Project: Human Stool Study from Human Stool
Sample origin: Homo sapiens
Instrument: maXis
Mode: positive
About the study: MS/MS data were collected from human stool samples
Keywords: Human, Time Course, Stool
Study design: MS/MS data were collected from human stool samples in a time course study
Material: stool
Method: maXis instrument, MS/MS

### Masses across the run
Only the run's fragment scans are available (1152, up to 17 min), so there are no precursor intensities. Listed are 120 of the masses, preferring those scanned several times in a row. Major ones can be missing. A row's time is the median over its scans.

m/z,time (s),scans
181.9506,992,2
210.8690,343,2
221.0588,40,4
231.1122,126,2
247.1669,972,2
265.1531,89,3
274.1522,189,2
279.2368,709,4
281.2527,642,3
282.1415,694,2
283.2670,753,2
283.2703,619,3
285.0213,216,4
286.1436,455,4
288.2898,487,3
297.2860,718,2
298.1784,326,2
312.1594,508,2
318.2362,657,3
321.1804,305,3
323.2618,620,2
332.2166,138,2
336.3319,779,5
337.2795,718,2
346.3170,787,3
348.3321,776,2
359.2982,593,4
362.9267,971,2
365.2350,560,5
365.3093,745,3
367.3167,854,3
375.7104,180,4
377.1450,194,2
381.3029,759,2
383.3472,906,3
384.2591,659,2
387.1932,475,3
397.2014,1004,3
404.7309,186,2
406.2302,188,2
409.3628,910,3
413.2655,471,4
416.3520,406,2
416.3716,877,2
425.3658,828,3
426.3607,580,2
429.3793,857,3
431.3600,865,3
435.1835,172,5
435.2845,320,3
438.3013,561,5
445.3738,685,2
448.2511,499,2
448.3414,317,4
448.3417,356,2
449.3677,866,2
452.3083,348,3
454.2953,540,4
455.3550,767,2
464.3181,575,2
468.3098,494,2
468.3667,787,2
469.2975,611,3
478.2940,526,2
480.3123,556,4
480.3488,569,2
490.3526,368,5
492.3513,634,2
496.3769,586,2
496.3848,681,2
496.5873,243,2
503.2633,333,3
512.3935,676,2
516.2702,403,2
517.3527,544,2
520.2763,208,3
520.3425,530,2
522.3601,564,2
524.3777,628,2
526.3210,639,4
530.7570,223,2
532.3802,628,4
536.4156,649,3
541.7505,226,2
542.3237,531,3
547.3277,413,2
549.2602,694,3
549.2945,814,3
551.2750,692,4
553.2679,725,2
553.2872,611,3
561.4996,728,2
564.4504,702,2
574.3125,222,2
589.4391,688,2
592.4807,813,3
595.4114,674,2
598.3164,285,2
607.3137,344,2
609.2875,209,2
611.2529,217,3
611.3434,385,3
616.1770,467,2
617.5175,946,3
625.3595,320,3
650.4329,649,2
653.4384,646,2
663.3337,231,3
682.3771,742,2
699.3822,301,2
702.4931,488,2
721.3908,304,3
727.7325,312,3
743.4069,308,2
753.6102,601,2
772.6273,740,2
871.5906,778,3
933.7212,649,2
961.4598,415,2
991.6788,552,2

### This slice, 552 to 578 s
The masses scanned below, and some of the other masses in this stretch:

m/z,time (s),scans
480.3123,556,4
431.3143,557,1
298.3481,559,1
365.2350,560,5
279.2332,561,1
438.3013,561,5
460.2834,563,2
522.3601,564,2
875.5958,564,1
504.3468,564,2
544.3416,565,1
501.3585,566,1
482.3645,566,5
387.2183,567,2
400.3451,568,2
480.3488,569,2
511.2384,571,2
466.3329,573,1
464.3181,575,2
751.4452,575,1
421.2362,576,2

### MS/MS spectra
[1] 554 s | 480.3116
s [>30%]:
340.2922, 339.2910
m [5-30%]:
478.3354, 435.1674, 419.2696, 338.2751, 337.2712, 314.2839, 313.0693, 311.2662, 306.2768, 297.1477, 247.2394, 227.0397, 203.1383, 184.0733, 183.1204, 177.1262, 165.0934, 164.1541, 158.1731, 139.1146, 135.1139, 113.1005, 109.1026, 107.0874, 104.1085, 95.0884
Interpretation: Best ion formula, uncertain: C23H47NO7P+. Likely class: Glycerophospholipids.
Annotated peaks: 104.1085: C5H14NO+; 107.0874: C8H11+; 109.1026: C8H13+; 165.0934: C10H13O2+; 177.1262: C12H17O+; 184.0733: C5H15NO4P+; 297.1477: C12H26O6P+; 314.2839: C22H36N+; 337.2712: C21H37O3+; 339.2910: C21H39O3+

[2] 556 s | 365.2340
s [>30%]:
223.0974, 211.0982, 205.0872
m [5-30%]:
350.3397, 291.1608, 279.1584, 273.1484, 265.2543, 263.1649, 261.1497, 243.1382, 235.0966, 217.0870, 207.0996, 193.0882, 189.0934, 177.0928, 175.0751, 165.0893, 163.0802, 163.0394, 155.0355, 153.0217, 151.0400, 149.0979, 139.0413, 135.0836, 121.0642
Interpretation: Likely formula C21H32O5 ([M+H]+, ion C21H33O5+).
Candidates for C21H32O5 [M+H]+, with the chance of each: 0.28 CC(C)=CCC1=C(O)C(O)(CCC(C)C)C(=O)C(C(=O)CC(C)C)=C1O; 0.18 CC(C)=CCC(O)C1(O)C(O)=C(C(=O)CC(C)C)C(=O)C1CC=C(C)C; 0.04 CCC(C)C(=O)C1C(=O)C(CC=C(C)C)C(O)C(O)(CC=C(C)C)C1=O; 0.50 something else
Annotated peaks: 121.0642: C8H9O+; 139.0413: C7H7O3+; 149.0979: C10H13O+; 151.0400: C8H7O3+; 155.0355: C7H7O4+; 163.0394: C9H7O3+; 175.0751: C11H11O2+; 177.0928: C11H13O2+; 189.0934: C12H13O2+; 193.0882: C11H13O3+; 205.0872: C12H13O3+; 211.0982: C11H15O4+; 223.0974: C12H15O4+; 235.0966: C13H15O4+; 261.1497: C16H21O3+; 263.1649: C16H23O3+; 265.2543: C18H33O+ (loss of C3O4); 279.1584: C16H23O4+ (loss of C5H10O); 291.1608: C17H23O4+ (loss of C4H10O)

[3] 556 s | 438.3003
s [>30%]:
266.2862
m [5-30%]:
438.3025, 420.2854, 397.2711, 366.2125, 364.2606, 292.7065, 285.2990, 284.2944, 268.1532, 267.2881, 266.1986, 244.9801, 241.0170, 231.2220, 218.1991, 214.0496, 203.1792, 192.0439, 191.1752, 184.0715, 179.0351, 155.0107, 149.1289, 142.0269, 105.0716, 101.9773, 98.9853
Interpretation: Tentatively the lipid LPE O-16:1 (C21H44NO6P, [M+H]+).
Annotated peaks: 98.9853: H4O4P+; 105.0716: C8H9+; 142.0269: C2H9NO4P+; 155.0107: C3H8O5P+; 203.1792: C15H23+; 266.2862: C18H36N+; 284.2944: C18H38NO+; 364.2606: C18H39NO4P+ (loss of C3H6O2); 397.2711: C19H42O6P+ (loss of C2H3N); 420.2854: C21H43NO5P+ (loss of H2O); 438.3025: C21H45NO6P+ (precursor)

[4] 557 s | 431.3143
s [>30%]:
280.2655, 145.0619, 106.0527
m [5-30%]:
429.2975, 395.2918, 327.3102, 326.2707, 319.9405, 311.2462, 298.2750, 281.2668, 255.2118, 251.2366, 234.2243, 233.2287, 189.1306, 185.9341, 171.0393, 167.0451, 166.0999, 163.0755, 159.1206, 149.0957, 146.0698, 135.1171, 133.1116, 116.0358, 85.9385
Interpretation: Likely formula C22H42N2O6 ([M+H]+, ion C22H43N2O6+). A better scan would help confirm this.
Candidates for C22H42N2O6 [M+H]+, with the chance of each: 0.27 N-3-hydroxy-13-methyl-hexadecanoyl glycyl-serine, CC(C)CCCCCCCCCCCC(O)CC(=O)NCC(=O)NC(CO)C(=O)O; 0.04 CCCCCCCCCCCCCCC(O)CC(=O)NCC(=O)NC(CO)C(=O)O (in silico); 0.69 something else
Annotated peaks: 116.0358: C4H6NO3+; 135.1171: C10H15+; 145.0619: C5H9N2O3+; 149.0957: C10H13O+; 163.0755: C10H11O2+; 167.0451: C7H7N2O3+; 171.0393: C6H7N2O4+; 233.2287: C17H29+; 234.2243: C16H28N+; 251.2366: C17H31O+; 255.2118: C19H27+; 280.2655: C18H34NO+; 298.2750: C18H36NO2+; 326.2707: C19H36NO3+; 395.2918: C22H39N2O4+ (loss of 2 H2O)

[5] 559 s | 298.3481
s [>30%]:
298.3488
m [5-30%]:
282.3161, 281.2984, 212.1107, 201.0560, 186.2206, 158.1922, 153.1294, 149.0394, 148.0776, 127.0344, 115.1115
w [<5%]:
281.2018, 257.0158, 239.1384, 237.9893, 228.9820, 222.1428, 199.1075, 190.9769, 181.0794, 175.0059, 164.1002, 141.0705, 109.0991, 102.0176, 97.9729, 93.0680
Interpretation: Best ion formula, uncertain: C20H44N+.

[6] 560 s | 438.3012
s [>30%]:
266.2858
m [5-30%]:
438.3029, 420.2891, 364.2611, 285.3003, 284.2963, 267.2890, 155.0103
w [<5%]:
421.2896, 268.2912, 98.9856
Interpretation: C21H44NO6P, [M+H]+: LPE O-16:1 or an isomer (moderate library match). (ether lysophosphatidylethanolamine).
Annotated peaks: 98.9856: H4O4P+; 155.0103: C3H8O5P+; 266.2858: C18H36N+; 284.2963: C18H38NO+; 364.2611: C18H39NO4P+ (loss of C3H6O2); 420.2891: C21H43NO5P+ (loss of H2O); 438.3029: C21H45NO6P+ (precursor)

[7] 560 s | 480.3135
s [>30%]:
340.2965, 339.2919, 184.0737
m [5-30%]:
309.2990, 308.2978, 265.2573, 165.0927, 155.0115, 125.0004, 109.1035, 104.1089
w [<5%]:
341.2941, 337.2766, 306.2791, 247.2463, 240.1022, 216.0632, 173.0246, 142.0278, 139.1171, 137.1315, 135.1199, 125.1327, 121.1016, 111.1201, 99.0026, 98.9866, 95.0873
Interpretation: Composition C23H47NO7P+; not identified further. Likely class: Glycerophospholipids.
Annotated peaks: 104.1089: C5H14NO+; 109.1035: C8H13+; 121.1016: C9H13+; 125.0004: C2H6O4P+; 155.0115: C3H8O5P+; 165.0927: C10H13O2+; 184.0737: C5H15NO4P+; 308.2978: C20H38NO+; 339.2919: C21H39O3+

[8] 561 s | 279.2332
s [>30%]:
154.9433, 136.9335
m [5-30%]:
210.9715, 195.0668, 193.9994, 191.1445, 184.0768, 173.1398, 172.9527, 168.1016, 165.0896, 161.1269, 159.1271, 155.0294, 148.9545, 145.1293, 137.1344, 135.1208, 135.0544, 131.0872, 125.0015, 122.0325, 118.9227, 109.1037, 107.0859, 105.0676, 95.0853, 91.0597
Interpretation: Composition C18H31O2+; not identified further. A better scan would help confirm this. Some main peaks are unassigned, so the spectrum may be mixed.

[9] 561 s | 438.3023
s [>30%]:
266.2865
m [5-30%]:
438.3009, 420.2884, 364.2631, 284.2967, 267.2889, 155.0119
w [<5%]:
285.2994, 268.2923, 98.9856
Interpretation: Likely formula C21H44NO6P ([M+H]+, ion C21H45NO6P+). Likely class: Glycerophospholipids.
Annotated peaks: 266.2865: C18H36N+; 284.2967: C18H38NO+; 364.2631: C18H39NO4P+ (loss of C3H6O2); 420.2884: C21H43NO5P+ (loss of H2O); 438.3009: C21H45NO6P+ (precursor)

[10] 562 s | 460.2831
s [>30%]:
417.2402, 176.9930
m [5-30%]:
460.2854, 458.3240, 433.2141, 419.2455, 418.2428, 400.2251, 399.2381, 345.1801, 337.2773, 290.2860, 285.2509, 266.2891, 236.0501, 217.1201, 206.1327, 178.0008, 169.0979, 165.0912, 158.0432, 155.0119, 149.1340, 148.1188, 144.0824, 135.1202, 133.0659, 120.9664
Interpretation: Comes out with scan 3, and together they fit one molecule, C21H44NO6P, as [M+H]+ there and [M+Na]+ here. Tentatively the lipid LPE O-16:1 (C21H44NO6P, [M+Na]+). Another ion of the same compound would help confirm this.
Annotated peaks: 133.0659: C9H9O+; 144.0824: C10H10N+; 149.1340: C11H17+; 176.9930: C3H7NaO5P+; 345.1801: C15H31NaO5P+; 400.2251: C18H36NNaO5P+ (loss of C3H8O); 417.2402: C19H39NaO6P+ (loss of C2H5N); 460.2854: C21H44NNaO6P+ (precursor)

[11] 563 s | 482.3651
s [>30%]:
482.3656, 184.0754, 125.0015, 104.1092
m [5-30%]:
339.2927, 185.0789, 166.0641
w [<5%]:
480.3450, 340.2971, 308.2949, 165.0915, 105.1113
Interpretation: Probably LPC O-16:0, C24H52NO6P, as [M+H]+.
Annotated peaks: 104.1092: C5H14NO+; 125.0015: C2H6O4P+; 339.2927: C21H39O3+; 482.3656: C24H53NO6P+ (precursor)

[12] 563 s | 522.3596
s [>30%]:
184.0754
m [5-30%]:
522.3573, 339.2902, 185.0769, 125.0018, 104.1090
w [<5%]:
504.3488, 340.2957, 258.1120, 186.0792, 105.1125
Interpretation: Composition C26H53NO7P+; not identified further. Likely class: Glycerophospholipids.
Annotated peaks: 104.1090: C5H14NO+; 125.0018: C2H6O4P+; 339.2902: C21H39O3+; 504.3488: C26H51NO6P+ (loss of H2O); 522.3573: C26H53NO7P+ (precursor)

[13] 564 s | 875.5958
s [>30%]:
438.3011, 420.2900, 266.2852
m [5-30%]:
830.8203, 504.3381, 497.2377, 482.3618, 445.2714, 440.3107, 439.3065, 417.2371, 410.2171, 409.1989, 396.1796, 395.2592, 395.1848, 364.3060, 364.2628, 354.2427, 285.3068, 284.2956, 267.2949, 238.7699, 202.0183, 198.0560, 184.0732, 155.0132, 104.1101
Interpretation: Elutes with scan 3, and together they fit one molecule, C21H44NO6P, as [M+H]+ there and [2M+H]+ here. So this ion is probably C42H89N2O12P2+.
Annotated peaks: 184.0732: C5H15NO4P+; 198.0560: C12H8NO2+; 266.2852: C18H36N+; 284.2956: C18H38NO+; 364.3060: C19H42NO5+; 482.3618: C24H53NO6P+

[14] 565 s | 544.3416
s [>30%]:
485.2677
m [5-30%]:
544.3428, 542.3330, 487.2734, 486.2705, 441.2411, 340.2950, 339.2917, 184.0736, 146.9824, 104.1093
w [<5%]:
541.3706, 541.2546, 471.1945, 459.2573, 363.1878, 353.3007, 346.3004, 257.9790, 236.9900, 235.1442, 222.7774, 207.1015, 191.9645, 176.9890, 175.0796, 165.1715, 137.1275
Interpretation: Tentatively the lipid LPC 18:1 (C26H52NO7P, [M+Na]+).
Annotated peaks: 104.1093: C5H14NO+; 146.9824: C2H5NaO4P+; 441.2411: C21H39NaO6P+; 485.2677: C23H43NaO7P+ (loss of C3H9N); 544.3428: C26H52NNaO7P+ (precursor)

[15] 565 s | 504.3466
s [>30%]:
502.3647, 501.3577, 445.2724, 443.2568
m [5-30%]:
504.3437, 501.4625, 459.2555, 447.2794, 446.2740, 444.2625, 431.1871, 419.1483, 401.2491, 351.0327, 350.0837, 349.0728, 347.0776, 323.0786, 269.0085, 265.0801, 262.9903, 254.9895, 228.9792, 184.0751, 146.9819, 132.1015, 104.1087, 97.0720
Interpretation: Appears at about the same time as scan 11, and together they fit one molecule, C24H52NO6P, as [M+H]+ there and [M+Na]+ here. From this scan alone: Best ion formula, uncertain: C26H51NO6P+. Another ion of the same compound would help confirm this. Some main peaks are unassigned, so the spectrum may be mixed.

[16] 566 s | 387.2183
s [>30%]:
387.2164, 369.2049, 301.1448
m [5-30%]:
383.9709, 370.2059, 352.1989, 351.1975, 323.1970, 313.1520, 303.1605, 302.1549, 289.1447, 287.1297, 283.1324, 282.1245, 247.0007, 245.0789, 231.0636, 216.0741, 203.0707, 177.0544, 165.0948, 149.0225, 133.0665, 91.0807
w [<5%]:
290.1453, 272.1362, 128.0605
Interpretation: Best ion formula, uncertain: C23H31O5+.
Annotated peaks: 133.0665: C9H9O+; 149.0225: C8H5O3+; 177.0544: C10H9O3+; 203.0707: C12H11O3+; 231.0636: C13H11O4+; 283.1324: C18H19O3+; 287.1297: C17H19O4+; 289.1447: C17H21O4+ (loss of C6H10O); 301.1448: C18H21O4+ (loss of C5H10O); 303.1605: C18H23O4+ (loss of C5H8O); 351.1975: C23H27O3+ (loss of 2 H2O); 369.2049: C23H29O4+ (loss of H2O); 387.2164: C23H31O5+ (precursor)

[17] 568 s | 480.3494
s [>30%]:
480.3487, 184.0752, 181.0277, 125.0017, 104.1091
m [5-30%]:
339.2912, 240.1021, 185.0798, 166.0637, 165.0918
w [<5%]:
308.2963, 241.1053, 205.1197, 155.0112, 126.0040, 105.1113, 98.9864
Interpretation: Likely formula C24H50NO6P ([M+H]+, ion C24H51NO6P+). Likely class: Glycerophospholipids.
Annotated peaks: 104.1091: C5H14NO+; 125.0017: C2H6O4P+; 165.0918: C10H13O2+; 166.0637: C5H13NO3P+; 339.2912: C21H39O3+; 480.3487: C24H51NO6P+ (precursor)

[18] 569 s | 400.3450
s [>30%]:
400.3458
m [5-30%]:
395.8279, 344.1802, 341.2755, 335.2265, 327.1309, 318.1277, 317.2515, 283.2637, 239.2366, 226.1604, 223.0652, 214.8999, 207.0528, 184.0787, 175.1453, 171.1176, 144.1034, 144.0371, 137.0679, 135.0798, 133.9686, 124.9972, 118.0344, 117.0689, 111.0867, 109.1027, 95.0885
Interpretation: Best ion formula, uncertain: C23H46NO4+.

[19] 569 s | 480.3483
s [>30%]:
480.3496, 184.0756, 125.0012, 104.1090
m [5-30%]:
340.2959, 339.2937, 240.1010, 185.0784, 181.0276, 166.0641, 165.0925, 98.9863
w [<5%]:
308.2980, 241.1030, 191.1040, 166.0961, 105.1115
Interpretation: Likely formula C24H50NO6P ([M+H]+, ion C24H51NO6P+).
Annotated peaks: 98.9863: H4O4P+; 104.1090: C5H14NO+; 125.0012: C2H6O4P+; 165.0925: C10H13O2+; 339.2937: C21H39O3+; 480.3496: C24H51NO6P+ (precursor)

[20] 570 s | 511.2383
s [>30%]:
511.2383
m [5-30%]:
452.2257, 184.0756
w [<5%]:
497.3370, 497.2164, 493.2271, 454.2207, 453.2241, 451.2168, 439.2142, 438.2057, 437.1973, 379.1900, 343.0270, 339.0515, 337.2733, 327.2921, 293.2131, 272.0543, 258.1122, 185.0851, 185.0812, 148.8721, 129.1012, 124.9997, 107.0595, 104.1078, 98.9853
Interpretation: Neutral losses: H2O to 493.2271, C2H4O2 to 451.2168. Fragments with one fitting formula: 104.1078 C5H14NO+.

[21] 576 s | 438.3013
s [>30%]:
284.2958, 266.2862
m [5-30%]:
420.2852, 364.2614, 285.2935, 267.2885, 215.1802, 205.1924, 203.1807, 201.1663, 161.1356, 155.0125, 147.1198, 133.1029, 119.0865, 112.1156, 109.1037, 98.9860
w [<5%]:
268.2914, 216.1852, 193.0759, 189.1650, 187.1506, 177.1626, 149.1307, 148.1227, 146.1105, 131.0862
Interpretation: Likely formula C21H44NO6P ([M+H]+, ion C21H45NO6P+). Likely class: Glycerophospholipids.
Annotated peaks: 98.9860: H4O4P+; 119.0865: C9H11+; 133.1029: C10H13+; 177.1626: C13H21+; 189.1650: C14H21+; 201.1663: C15H21+; 203.1807: C15H23+; 215.1802: C16H23+; 266.2862: C18H36N+; 284.2958: C18H38NO+; 364.2614: C18H39NO4P+ (loss of C3H6O2); 420.2852: C21H43NO5P+ (loss of H2O)

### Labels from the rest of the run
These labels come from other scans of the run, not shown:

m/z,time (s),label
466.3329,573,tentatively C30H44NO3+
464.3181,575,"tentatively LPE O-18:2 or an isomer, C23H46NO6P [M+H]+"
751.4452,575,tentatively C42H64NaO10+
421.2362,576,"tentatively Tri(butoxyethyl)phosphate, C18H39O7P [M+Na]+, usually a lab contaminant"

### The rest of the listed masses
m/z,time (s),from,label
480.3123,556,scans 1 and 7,tentatively C23H47NO7P+
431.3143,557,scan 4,probably C22H42N2O6 [M+H]+
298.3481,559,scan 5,tentatively C20H44N+
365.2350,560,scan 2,probably C21H32O5 [M+H]+
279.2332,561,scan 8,probably C18H31O2+ (the spectrum may be mixed)
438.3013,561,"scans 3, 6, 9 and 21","tentatively LPE O-16:1, C21H44NO6P [M+H]+"
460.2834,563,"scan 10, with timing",probably [M+Na]+ of the molecule that gives 438.3013 (tentatively LPE O-16:1)
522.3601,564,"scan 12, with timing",probably [M+H]+ of the molecule that gives 544.3416 (tentatively LPC 18:1)
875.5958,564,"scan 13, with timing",probably [2M+H]+ of the molecule that gives 438.3013 (tentatively LPE O-16:1)
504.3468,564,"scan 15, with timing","tentatively C26H51NO6P+ (the spectrum may be mixed), though it may just be [M+Na]+ of the molecule that gives 482.3645 (likely LPC O-16:0)"
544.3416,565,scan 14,"tentatively LPC 18:1, C26H52NO7P [M+Na]+"
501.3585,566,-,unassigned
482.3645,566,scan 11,"likely LPC O-16:0, C24H52NO6P [M+H]+"
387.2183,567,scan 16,tentatively C23H31O5+
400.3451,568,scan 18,tentatively C23H46NO4+
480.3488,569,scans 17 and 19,probably C24H50NO6P [M+H]+
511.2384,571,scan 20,unassigned

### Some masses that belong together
- At 561 s, 3 masses probably come from one molecule, tentatively LPE O-16:1 (C21H44NO6P): 438.3013 [M+H]+, 460.2834 [M+Na]+ and 875.5958 [2M+H]+.
- At 565 s, 2 masses probably come from one molecule, tentatively LPC 18:1 (C26H52NO7P): 544.3416 [M+Na]+ and 522.3601 [M+H]+.